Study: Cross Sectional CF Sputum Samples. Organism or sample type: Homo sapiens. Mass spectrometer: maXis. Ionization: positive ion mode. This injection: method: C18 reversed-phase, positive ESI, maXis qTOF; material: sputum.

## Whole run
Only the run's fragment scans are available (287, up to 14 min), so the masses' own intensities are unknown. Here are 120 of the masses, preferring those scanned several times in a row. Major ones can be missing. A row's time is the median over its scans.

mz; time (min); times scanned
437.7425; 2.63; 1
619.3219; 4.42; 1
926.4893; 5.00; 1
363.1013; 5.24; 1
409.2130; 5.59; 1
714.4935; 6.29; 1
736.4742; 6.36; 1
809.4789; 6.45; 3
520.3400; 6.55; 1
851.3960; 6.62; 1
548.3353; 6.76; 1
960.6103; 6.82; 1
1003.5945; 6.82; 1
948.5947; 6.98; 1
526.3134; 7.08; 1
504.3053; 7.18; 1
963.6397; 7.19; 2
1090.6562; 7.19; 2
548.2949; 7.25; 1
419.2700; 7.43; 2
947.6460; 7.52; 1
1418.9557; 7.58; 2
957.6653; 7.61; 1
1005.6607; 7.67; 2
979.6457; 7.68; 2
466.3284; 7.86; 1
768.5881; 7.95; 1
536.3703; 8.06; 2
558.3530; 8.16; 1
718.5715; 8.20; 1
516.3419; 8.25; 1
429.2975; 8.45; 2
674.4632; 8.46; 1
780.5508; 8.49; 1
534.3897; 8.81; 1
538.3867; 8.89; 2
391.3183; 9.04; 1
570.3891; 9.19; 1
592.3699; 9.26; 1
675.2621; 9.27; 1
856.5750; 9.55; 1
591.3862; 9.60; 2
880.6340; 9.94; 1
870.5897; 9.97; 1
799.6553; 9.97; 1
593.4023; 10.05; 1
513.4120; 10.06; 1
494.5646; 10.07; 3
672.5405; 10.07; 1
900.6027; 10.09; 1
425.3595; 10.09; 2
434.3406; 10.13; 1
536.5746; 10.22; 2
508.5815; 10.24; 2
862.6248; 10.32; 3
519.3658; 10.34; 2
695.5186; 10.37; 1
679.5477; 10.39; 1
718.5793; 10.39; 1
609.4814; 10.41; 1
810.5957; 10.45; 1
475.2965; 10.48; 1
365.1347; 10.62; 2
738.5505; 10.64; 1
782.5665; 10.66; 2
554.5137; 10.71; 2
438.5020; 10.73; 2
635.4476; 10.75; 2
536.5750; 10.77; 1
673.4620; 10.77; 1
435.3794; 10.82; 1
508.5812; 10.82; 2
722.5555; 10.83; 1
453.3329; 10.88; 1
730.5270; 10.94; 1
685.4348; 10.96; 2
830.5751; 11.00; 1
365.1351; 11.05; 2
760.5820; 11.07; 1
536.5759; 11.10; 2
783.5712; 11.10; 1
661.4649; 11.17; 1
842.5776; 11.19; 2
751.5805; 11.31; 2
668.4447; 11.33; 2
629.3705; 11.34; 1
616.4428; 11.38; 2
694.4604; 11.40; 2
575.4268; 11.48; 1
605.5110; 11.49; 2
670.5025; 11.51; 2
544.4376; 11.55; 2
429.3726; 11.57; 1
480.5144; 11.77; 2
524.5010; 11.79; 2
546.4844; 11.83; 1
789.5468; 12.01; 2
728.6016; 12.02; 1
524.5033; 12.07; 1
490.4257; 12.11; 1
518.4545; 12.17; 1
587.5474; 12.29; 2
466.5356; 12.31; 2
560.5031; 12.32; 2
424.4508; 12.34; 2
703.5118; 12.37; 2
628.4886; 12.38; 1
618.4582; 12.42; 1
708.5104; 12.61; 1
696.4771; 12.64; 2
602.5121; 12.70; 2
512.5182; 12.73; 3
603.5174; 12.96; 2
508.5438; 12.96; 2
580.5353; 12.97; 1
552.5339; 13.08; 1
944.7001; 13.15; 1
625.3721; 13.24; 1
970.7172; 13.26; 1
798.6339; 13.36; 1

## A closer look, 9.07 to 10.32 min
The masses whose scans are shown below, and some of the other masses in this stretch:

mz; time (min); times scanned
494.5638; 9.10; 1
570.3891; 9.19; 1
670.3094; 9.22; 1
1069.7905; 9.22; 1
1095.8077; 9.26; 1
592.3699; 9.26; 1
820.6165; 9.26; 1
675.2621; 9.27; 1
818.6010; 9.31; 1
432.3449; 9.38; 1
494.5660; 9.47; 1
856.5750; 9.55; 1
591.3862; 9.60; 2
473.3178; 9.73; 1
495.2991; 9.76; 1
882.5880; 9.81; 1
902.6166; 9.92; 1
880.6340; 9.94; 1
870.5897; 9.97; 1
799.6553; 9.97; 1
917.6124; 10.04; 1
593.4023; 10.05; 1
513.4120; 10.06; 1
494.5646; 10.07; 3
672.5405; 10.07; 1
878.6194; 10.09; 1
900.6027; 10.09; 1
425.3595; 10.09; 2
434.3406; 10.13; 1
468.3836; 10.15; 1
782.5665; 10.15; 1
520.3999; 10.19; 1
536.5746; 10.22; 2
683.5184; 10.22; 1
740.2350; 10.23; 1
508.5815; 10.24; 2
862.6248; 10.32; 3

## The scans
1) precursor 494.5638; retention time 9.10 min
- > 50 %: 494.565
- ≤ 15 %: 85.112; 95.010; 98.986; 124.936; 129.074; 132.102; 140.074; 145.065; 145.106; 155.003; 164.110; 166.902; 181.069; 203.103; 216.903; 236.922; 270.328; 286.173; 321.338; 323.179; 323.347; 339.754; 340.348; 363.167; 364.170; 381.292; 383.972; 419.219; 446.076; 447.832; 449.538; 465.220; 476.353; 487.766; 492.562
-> Tentative composition C34H72N+. This scan alone may not settle the call.

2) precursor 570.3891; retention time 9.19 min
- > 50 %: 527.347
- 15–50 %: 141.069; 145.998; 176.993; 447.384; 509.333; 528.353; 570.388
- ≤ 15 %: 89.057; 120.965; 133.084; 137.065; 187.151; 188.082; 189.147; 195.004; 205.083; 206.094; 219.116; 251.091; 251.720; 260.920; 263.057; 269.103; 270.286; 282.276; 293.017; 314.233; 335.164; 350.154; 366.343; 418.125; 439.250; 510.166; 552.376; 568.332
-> Tentatively the lipid LPE O-24:2 (C29H58NO6P, [M+Na]+). Another ion of the same compound would help confirm this.
Fragment ions: m/z 570.388 precursor; m/z 552.376 C29H56NNaO5P+ loss of H2O; m/z 527.347 C27H53NaO6P+ loss of C2H5N; m/z 509.333 C27H51NaO5P+ loss of C2H7NO; m/z 335.164 C15H28O6P+; m/z 195.004 C3H9NaO6P+; m/z 176.993 C3H7NaO5P+; m/z 145.998 C2H6NNaO3P+; m/z 141.069 C11H9+

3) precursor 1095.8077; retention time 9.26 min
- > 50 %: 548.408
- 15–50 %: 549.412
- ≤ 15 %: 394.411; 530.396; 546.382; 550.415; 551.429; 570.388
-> Comes out with scan 2, and the two masses fit one molecule, C29H58NO6P, as [M+Na]+ there and [2M+H]+ here. Without that clue: Tentative composition C65H112N2O9P+. Much of the strong signal is not assigned to this ion.

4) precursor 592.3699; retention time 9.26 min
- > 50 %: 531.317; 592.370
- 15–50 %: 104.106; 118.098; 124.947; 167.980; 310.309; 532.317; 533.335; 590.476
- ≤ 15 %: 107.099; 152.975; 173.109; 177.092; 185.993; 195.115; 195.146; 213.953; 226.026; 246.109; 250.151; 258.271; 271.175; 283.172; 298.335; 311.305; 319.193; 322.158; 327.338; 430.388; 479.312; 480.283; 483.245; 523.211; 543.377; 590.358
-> Comes out with scan 2, and together they fit one molecule, C29H58NO6P, as [M+Na]+ there and [M+2Na-H]+ here. From this scan alone: Tentative composition C26H58NO11S+. The call may need more than this one scan.

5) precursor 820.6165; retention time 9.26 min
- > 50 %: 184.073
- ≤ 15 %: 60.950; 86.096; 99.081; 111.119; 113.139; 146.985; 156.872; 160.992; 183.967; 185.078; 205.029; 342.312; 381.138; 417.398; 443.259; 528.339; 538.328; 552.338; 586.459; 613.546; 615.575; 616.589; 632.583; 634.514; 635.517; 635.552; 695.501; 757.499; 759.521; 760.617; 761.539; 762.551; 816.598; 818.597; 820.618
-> Ion C48H87NO7P+, likely [M+H]+ of C48H86NO7P; structure open.
Fragment ions: m/z 820.618 precursor; m/z 634.514 C35H73NO6P+ loss of C13H14O; m/z 443.259 C30H35O3+; m/z 184.073 C5H15NO4P+; m/z 146.985 C4H4O4P+; m/z 86.096 C5H12N+

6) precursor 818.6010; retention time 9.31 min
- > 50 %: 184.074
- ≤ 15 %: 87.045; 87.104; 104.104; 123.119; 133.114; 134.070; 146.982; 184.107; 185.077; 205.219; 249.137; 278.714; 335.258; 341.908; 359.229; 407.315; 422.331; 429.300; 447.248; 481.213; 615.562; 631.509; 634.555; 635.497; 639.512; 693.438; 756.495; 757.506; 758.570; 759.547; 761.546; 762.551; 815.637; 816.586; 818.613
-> Likely the lipid PC O-40:7 (C48H84NO7P, [M+H]+).
Fragment ions: m/z 818.613 precursor; m/z 761.546 C45H78O7P+ loss of C3H7N; m/z 447.248 C22H40O7P+; m/z 407.315 C25H43O4+; m/z 335.258 C21H35O3+; m/z 184.074 C5H15NO4P+; m/z 87.045 C4H7O2+

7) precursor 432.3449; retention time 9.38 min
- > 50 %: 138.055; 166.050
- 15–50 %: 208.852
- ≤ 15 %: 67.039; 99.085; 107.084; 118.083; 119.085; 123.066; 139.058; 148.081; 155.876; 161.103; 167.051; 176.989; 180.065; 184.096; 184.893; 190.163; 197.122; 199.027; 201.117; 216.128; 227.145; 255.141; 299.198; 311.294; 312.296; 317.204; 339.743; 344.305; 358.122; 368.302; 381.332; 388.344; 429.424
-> Tentative composition C27H46NO3+. This scan alone may not settle the call.
Fragment ions: m/z 311.294 C20H39O2+ loss of C7H7NO; m/z 184.096 C9H14NO3+; m/z 180.065 C9H10NO3+; m/z 166.050 C8H8NO3+; m/z 138.055 C7H8NO2+; m/z 119.085 C9H11+; m/z 107.084 C8H11+

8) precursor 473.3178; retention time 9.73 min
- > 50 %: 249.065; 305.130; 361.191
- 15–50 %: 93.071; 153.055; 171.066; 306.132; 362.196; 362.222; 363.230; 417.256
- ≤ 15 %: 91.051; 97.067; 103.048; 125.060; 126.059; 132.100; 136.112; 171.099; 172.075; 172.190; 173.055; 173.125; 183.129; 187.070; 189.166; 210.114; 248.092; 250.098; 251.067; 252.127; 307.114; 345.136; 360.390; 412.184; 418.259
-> Ion formula C29H46O3P+; adduct and structure open. This scan alone may not settle the call.

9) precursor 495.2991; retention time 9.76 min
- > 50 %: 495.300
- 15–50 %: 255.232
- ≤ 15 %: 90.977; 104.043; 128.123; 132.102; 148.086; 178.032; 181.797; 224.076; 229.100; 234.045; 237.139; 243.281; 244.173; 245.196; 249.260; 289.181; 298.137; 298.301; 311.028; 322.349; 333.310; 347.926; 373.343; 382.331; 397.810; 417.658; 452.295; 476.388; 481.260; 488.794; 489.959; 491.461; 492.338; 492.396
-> Tentative composition C29H45NaO3P+. Another ion of the same compound would help confirm this.

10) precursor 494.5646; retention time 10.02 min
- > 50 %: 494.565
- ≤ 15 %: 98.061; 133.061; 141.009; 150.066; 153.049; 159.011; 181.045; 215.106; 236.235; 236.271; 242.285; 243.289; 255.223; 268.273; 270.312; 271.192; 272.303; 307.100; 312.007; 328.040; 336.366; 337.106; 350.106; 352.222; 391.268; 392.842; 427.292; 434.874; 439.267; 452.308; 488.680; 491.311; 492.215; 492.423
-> Tentative composition C34H72N+.

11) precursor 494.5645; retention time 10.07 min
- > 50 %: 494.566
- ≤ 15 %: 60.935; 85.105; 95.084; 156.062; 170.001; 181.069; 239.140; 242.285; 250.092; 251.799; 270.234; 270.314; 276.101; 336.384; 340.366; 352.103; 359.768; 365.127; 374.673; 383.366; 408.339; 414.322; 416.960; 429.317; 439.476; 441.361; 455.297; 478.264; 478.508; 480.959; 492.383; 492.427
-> Tentative composition C34H72N+.

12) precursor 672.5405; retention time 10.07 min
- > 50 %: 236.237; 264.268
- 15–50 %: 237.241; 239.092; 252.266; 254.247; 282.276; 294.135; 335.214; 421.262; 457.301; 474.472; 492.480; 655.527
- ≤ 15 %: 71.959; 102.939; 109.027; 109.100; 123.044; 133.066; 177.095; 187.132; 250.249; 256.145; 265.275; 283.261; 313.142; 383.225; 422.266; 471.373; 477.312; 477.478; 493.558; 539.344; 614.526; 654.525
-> [M+H]+ of HexCer 32:1;O2, C38H73NO8 (rule-based lipid annotation).
Fragment ions: m/z 492.480 C32H62NO2+ loss of C6H12O6; m/z 457.301 C24H43NO7+•; m/z 294.135 C15H20NO5+; m/z 283.261 C18H35O2+; m/z 264.268 C18H34N+; m/z 256.145 C17H20O2+•; m/z 254.247 C16H32NO+; m/z 239.092 C12H15O5+; m/z 236.237 C16H30N+; m/z 187.132 C10H19O3+; m/z 133.066 C9H9O+; m/z 123.044 C7H7O2+

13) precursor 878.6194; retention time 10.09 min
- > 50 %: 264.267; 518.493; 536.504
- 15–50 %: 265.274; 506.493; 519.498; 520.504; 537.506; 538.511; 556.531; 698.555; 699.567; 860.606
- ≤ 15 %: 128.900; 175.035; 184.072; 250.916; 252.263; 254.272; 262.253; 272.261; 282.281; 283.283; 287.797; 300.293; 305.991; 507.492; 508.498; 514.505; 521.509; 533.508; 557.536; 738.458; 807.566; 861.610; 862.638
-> Tentatively the lipid Hex2Cer 34:1;O3 (C46H87NO14, [M+H]+).
Fragment ions: m/z 860.606 C46H86NO13+ loss of H2O; m/z 807.566 C46H79O11+; m/z 738.458 C36H68NO14+ loss of C10H20; m/z 698.555 C40H76NO8+ loss of C6H12O6; m/z 556.531 C34H70NO4+; m/z 536.504 C34H66NO3+; m/z 518.493 C34H64NO2+; m/z 506.493 C33H64NO2+; m/z 282.281 C18H36NO+; m/z 264.267 C18H34N+; m/z 262.253 C18H32N+

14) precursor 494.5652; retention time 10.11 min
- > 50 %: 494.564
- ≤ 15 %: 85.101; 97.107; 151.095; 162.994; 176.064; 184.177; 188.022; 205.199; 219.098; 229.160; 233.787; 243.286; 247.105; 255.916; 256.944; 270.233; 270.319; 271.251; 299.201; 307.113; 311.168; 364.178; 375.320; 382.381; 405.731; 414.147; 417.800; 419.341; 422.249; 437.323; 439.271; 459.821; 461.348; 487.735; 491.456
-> Tentative composition C34H72N+.

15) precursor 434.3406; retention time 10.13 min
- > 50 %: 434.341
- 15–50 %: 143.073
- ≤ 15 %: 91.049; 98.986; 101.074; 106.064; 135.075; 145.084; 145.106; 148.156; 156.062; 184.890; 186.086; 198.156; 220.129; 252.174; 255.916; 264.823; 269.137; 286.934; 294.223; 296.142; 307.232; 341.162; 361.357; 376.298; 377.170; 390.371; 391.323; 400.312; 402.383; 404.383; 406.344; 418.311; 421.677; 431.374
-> Losses from the precursor: CO to 406.344. Low-mass fragments fit 148.156 C5H18N5+.

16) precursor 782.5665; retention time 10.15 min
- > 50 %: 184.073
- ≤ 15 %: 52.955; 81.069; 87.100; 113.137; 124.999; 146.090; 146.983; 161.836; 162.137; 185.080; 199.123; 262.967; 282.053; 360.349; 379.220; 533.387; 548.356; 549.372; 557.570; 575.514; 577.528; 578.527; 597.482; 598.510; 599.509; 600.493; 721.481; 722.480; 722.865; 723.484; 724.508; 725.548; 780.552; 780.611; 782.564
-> Likely the lipid PC 36:4 (C44H80NO8P, [M+H]+).
Fragment ions: m/z 782.564 precursor; m/z 597.482 C32H70O7P+ loss of C12H11NO; m/z 577.528 C34H74O4P+; m/z 184.073 C5H15NO4P+

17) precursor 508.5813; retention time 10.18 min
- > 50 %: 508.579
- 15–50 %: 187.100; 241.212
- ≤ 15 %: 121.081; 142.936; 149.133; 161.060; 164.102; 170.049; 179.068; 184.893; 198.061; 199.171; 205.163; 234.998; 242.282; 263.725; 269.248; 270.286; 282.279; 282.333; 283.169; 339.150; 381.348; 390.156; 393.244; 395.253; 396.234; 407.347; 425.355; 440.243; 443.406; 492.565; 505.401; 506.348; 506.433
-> Tentative composition C35H74N+. This scan alone may not settle the call. Much of the strong signal is not assigned to this ion.

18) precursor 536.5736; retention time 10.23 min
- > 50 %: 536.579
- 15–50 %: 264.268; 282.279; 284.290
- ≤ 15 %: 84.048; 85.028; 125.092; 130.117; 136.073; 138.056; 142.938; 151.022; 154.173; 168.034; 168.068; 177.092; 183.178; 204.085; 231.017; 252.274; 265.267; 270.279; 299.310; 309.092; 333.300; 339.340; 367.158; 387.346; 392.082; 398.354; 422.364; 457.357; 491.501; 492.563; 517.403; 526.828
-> Low-mass fragments fit 138.056 C7H8NO2+.

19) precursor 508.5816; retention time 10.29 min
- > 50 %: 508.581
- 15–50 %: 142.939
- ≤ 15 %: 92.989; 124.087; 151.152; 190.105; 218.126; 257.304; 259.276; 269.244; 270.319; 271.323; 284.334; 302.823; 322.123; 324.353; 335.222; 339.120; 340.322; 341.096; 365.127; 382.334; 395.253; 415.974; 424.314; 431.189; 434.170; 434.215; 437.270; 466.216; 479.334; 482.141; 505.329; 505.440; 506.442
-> Tentative composition C35H74N+. This scan alone may not settle the call.

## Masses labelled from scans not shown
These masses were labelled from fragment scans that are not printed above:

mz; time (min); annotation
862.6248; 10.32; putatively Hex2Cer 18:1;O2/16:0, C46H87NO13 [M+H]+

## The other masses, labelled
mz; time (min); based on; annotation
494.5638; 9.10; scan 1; tentatively C34H72N+
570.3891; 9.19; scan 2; tentatively LPE O-24:2, C29H58NO6P [M+Na]+
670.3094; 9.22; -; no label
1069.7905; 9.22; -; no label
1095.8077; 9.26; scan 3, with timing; tentatively C65H112N2O9P+ (the spectrum may be mixed), though it may just be [2M+H]+ of the molecule that gives 570.3891 (tentatively LPE O-24:2)
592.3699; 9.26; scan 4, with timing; tentatively C26H58NO11S+, though it may just be [M+2Na-H]+ of the molecule that gives 570.3891 (tentatively LPE O-24:2)
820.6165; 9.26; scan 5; probably C48H86NO7P [M+H]+
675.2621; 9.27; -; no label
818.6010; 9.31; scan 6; likely PC O-40:7, C48H84NO7P [M+H]+
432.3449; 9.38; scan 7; tentatively C27H46NO3+
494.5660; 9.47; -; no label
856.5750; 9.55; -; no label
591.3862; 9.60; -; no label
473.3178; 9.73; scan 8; probably C29H46O3P+
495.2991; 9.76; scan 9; tentatively C29H45NaO3P+
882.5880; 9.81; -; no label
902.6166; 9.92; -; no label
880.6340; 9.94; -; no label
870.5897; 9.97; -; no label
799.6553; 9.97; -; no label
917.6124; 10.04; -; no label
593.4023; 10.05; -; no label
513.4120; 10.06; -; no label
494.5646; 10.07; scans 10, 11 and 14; tentatively C34H72N+
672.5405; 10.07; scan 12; HexCer 32:1;O2, C38H73NO8 [M+H]+
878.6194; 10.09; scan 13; tentatively Hex2Cer 34:1;O3, C46H87NO14 [M+H]+
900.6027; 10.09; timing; probably [M+Na]+ of the molecule that gives 878.6194 (tentatively Hex2Cer 34:1;O3)
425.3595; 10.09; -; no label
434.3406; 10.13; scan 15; no label
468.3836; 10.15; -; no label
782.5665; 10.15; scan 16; likely PC 36:4, C44H80NO8P [M+H]+
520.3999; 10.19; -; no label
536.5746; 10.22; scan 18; no label
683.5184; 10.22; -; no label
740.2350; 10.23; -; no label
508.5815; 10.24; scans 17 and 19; tentatively C35H74N+ (the spectrum may be mixed)

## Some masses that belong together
- At 10.09 min, 2 masses probably come from one molecule, tentatively Hex2Cer 34:1;O3 (C46H87NO14): 878.6194 [M+H]+ and 900.6027 [M+Na]+.